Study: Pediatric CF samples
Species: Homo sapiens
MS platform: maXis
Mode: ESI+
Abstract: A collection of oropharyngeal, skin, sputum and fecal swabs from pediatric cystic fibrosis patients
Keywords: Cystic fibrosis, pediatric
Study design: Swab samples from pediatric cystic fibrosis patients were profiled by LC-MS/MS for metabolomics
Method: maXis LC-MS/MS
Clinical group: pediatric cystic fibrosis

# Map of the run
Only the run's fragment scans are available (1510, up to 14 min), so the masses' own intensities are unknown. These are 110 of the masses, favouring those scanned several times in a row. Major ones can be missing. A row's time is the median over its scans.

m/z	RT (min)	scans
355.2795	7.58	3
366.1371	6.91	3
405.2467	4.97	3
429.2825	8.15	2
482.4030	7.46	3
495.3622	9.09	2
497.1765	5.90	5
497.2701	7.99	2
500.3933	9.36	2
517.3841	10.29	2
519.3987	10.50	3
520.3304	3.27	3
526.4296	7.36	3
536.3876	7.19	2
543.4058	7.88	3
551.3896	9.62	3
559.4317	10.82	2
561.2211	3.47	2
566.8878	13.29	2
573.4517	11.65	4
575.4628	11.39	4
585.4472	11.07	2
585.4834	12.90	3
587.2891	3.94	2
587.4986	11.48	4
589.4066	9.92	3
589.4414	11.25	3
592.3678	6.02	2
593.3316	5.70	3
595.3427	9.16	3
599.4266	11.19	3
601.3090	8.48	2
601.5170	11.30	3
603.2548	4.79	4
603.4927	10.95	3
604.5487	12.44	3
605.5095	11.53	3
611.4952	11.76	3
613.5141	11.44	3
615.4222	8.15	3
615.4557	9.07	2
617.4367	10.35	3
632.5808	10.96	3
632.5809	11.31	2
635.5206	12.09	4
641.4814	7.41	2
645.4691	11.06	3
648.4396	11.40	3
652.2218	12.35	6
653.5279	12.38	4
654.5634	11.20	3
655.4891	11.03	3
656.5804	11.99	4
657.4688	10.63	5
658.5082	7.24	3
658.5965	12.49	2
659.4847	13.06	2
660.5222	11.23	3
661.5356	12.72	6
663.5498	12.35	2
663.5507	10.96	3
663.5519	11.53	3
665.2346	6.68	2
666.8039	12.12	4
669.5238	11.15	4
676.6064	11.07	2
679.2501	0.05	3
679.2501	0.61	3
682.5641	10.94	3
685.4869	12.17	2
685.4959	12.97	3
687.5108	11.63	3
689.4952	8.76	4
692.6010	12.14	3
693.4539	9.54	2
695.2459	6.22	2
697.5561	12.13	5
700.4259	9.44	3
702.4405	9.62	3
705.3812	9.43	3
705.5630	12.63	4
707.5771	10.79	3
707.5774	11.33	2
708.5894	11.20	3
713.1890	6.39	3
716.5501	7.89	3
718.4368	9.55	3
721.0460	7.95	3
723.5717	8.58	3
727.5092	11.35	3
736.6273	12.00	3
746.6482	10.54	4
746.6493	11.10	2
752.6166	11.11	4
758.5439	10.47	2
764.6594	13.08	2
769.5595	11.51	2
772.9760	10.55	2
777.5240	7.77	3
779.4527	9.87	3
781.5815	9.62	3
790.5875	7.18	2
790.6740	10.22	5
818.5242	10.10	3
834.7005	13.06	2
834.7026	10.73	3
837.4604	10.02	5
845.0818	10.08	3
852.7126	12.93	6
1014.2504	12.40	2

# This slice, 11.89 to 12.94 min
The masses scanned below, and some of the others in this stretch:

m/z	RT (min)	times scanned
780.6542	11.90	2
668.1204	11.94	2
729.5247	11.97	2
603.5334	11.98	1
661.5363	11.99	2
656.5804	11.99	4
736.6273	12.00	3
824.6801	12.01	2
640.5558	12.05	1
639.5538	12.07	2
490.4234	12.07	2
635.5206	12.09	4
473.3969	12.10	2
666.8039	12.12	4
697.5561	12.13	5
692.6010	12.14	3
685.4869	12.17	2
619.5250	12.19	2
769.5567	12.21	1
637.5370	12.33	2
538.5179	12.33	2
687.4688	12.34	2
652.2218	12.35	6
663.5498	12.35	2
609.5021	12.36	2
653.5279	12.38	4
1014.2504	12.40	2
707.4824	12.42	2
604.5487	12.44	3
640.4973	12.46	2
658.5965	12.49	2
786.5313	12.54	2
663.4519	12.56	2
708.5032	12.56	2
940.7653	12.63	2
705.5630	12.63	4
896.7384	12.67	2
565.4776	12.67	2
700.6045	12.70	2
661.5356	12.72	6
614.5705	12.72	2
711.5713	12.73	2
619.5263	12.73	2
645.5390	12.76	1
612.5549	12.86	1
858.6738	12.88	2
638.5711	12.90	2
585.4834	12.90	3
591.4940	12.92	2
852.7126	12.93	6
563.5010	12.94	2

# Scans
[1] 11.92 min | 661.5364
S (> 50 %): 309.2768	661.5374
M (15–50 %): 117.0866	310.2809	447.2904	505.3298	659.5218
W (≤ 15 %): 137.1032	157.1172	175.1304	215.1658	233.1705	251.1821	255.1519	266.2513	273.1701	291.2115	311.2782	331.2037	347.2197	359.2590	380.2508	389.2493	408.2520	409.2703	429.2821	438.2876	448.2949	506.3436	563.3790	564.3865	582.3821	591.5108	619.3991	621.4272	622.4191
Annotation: The ion is C39H74NaO6+. Another ion of the same compound would help confirm this.

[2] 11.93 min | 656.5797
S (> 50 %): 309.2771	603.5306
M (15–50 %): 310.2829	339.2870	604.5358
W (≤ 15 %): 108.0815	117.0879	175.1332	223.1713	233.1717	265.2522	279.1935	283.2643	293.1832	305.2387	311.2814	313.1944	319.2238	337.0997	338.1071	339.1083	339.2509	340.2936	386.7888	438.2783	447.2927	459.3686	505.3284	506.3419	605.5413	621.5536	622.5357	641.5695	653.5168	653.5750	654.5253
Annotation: Best ion formula, uncertain: C39H78NO6+.
Peak assignments: 603.5306: C39H71O4+ (2 H2O + NH3 lost) | 339.2870: C21H39O3+ | 309.2771: C20H37O2+

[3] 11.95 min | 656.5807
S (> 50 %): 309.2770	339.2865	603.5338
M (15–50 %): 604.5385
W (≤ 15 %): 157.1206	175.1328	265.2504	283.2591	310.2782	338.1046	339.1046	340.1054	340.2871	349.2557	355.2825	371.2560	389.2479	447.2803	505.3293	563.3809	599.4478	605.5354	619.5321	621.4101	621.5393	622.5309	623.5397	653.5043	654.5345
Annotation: Best ion formula, uncertain: C39H78NO6+.
Peak assignments: 603.5338: C39H71O4+ (2 H2O + NH3 lost) | 309.2770: C20H37O2+

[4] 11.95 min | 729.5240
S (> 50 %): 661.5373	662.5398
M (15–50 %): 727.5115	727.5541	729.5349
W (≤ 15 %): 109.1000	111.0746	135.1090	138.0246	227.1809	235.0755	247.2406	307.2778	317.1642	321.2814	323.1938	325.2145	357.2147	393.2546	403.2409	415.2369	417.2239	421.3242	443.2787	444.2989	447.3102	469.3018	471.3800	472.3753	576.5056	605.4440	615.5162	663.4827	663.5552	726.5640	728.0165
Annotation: Best ion formula, uncertain: C42H74NaO8+. Another ion of the same compound would help confirm this.
Peak assignments: 663.4827: C39H67O8+ (C3H7Na lost) | 615.5162: C36H71O7+ | 447.3102: C27H43O5+ | 417.2239: C22H34NaO6+ | 247.2406: C18H31+ | 235.0755: C16H11O2+ | 109.1000: C8H13+

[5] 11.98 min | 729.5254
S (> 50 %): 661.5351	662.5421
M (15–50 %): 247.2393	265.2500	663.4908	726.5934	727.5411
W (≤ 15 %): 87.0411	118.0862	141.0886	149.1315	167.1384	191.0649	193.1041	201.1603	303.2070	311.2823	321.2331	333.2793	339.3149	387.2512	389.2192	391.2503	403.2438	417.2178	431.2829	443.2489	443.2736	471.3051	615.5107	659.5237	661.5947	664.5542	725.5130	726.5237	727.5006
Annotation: Best ion formula, uncertain: C42H74NaO8+. Another ion of the same compound would help confirm this.
Peak assignments: 659.5237: C41H71O6+ (CH3NaO2 lost) | 471.3051: C27H44NaO5+ | 443.2736: C25H40NaO5+ | 403.2438: C22H36NaO5+ | 333.2793: C22H37O2+ | 265.2500: C16H34NaO+ | 149.1315: C11H17+ | 141.0886: C6H14NaO2+

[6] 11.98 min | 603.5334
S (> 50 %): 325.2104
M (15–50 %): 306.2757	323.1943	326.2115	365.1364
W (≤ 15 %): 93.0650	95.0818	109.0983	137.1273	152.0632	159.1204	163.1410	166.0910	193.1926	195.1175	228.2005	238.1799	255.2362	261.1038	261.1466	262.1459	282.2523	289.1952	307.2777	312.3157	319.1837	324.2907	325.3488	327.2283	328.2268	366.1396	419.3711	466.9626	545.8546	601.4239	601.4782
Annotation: Best ion formula, uncertain: C39H71O4+. Some main peaks are unassigned, so the spectrum may be mixed.

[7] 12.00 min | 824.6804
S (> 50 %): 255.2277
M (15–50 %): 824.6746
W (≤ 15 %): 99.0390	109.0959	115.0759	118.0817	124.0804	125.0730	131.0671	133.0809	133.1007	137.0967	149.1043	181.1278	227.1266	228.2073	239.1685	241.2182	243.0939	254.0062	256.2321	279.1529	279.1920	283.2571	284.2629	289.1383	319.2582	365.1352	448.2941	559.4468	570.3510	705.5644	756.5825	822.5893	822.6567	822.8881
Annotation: By mass alone: 133.1007 C10H13+.

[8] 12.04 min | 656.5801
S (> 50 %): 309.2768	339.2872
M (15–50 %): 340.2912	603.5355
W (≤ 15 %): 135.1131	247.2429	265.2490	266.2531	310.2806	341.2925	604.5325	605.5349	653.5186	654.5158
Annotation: Best ion formula, uncertain: C39H78NO6+.
Peak assignments: 603.5355: C39H71O4+ (2 H2O + NH3 lost) | 339.2872: C21H39O3+ | 309.2768: C20H37O2+

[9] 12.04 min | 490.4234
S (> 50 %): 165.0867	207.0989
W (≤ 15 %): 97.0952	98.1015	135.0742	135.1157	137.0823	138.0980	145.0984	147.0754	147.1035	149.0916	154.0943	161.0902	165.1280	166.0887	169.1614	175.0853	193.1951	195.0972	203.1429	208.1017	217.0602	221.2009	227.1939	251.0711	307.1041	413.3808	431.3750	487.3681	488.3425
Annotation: Best ion formula, uncertain: C31H56NO3+. A better scan would help confirm this. Some main peaks are unassigned, so the spectrum may be mixed.

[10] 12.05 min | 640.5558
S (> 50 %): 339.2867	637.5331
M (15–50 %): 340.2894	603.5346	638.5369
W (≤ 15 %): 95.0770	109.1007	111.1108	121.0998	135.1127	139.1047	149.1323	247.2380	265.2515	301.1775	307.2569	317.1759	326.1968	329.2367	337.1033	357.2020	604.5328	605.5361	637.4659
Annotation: Best ion formula, uncertain: C39H75O6+. The selected precursor is its M+1 isotope peak.

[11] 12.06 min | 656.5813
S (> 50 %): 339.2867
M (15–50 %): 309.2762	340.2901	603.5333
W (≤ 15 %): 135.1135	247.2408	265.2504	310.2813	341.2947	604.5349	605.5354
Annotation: Best ion formula, uncertain: C39H78NO6+.
Peak assignments: 603.5333: C39H71O4+ (2 H2O + NH3 lost) | 339.2867: C21H39O3+

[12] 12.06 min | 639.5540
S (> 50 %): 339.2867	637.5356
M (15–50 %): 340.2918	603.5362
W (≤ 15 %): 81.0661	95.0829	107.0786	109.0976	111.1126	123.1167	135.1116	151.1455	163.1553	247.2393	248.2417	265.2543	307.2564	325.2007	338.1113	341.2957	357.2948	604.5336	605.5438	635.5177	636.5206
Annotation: Best ion formula, uncertain: C39H75O6+.

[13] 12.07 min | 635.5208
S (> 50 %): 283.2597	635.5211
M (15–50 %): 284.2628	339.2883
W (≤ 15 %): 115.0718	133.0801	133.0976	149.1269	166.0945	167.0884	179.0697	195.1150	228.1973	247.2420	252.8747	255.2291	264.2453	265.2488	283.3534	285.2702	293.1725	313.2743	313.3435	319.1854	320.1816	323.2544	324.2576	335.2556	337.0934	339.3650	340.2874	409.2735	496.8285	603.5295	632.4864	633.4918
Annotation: Best ion formula, uncertain: C37H72NaO6+. Another ion of the same compound would help confirm this.

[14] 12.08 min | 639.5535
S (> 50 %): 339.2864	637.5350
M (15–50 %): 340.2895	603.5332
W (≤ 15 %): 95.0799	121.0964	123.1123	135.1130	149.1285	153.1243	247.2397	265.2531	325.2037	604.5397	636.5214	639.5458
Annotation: Best ion formula, uncertain: C39H75O6+. Another ion of the same compound would help confirm this.

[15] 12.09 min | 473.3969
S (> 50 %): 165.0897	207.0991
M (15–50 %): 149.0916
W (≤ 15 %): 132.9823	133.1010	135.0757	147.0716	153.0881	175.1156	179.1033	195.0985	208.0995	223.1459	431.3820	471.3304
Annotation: Best ion formula, uncertain: C31H53O3+. This spectrum alone may not be enough to confirm it. Some main peaks are unassigned, so the spectrum may be mixed.

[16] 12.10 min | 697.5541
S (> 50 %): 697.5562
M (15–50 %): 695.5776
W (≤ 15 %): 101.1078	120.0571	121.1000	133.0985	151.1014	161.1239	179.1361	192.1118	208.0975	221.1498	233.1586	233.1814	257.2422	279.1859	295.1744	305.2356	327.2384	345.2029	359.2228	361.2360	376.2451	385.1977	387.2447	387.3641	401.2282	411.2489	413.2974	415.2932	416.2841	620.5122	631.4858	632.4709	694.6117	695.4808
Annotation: By mass alone: 121.1000 C9H13+, 101.1078 C5H13N2+.

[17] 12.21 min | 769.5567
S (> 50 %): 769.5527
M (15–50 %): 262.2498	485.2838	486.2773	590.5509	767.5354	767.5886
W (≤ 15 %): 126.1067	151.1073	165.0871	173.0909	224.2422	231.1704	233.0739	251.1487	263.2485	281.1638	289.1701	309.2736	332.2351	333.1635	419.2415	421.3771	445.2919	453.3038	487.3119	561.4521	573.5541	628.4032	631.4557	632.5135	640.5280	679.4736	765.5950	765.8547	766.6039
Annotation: By mass alone: 173.0909 C7H13N2O3+, 151.1073 C5H15N2O3+.

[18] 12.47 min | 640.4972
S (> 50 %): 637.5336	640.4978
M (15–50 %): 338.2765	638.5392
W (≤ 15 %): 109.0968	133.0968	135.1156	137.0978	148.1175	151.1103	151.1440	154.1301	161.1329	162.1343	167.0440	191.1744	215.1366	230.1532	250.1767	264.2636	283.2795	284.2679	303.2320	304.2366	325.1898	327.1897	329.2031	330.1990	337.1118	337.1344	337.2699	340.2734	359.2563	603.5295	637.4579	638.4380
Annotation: By mass alone: 135.1156 C10H15+, 133.0968 C5H13N2O2+.

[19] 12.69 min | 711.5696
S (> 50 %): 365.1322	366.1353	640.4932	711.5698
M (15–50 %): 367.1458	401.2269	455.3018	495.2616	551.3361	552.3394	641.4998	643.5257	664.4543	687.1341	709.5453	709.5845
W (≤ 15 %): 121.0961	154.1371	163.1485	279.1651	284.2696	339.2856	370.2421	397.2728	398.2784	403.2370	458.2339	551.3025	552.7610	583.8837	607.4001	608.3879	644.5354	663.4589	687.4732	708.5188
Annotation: By mass alone: 121.0961 C4H13N2O2+.

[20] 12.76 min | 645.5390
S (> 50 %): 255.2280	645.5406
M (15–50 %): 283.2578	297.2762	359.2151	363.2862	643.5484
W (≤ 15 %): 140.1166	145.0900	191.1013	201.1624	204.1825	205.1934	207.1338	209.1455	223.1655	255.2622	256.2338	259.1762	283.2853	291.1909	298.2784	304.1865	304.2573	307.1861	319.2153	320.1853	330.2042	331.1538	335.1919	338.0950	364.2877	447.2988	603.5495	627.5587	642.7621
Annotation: Best ion formula, uncertain: C39H74NaO5+. Another ion of the same compound would help confirm this. Some main peaks are unassigned, so the spectrum may be mixed.

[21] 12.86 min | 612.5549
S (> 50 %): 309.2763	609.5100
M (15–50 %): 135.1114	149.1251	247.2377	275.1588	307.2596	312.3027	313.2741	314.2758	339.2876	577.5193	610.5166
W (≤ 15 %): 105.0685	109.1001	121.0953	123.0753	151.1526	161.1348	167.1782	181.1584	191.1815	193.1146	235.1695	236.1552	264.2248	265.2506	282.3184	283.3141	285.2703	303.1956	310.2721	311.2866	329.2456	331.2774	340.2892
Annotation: diacylglycerol; DG 16:0_18:1; C37H70O5; [M+NH4]+.
Peak assignments: 577.5193: C37H69O4+ (H2O + NH3 lost) | 339.2876: C21H39O3+ | 329.2456: C22H33O2+ | 313.2741: C19H37O3+ | 310.2721: C19H36NO2+ | 309.2763: C20H37O2+ | 265.2506: C18H33O+ | 235.1695: C15H23O2+ | 181.1584: C12H21O+ | 167.1782: C12H23+ | 109.1001: C8H13+

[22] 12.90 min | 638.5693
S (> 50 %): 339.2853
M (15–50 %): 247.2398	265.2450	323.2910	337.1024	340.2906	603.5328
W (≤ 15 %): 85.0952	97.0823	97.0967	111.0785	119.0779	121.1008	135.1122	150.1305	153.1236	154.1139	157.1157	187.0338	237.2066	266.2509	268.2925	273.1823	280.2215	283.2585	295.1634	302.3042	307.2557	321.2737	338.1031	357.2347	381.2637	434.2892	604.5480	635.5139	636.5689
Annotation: The ion is C39H76NO5+. Some main peaks are unassigned, so the spectrum may be mixed.

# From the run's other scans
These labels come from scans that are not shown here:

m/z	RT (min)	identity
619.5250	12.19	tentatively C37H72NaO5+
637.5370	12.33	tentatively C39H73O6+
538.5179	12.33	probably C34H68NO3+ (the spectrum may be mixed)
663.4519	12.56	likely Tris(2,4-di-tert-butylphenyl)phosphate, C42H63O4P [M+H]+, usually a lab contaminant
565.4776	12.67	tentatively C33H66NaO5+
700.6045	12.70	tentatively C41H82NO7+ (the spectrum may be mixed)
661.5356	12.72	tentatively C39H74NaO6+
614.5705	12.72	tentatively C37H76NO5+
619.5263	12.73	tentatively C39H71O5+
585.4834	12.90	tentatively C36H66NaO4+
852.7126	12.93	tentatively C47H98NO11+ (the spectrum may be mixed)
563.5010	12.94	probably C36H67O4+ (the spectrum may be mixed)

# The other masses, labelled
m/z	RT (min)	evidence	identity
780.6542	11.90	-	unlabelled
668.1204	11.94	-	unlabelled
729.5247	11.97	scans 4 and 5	tentatively C42H74NaO8+
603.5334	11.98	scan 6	tentatively C39H71O4+ (the spectrum may be mixed)
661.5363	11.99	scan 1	probably C39H74NaO6+
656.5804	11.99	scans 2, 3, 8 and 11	tentatively C39H78NO6+
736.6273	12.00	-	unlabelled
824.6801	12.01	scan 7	unlabelled
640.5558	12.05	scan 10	perhaps an isotope peak of C39H75O6+
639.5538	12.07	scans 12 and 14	tentatively C39H75O6+
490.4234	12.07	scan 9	tentatively C31H56NO3+ (the spectrum may be mixed)
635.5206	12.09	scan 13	tentatively C37H72NaO6+
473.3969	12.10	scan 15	tentatively C31H53O3+ (the spectrum may be mixed)
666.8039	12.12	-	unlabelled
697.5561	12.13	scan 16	unlabelled
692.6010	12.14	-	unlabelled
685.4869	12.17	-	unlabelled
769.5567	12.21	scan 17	unlabelled
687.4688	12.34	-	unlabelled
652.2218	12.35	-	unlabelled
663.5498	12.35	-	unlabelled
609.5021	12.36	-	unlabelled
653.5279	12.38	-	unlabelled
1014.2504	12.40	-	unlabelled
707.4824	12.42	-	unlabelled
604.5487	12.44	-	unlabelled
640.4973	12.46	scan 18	unlabelled
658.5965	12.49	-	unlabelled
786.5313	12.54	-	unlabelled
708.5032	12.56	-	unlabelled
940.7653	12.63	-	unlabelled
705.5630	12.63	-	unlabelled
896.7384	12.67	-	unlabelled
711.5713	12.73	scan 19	unlabelled
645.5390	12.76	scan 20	tentatively C39H74NaO5+ (the spectrum may be mixed)
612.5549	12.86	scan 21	DG 16:0_18:1, C37H70O5 [M+NH4]+
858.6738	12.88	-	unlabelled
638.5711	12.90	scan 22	probably C39H76NO5+ (the spectrum may be mixed)
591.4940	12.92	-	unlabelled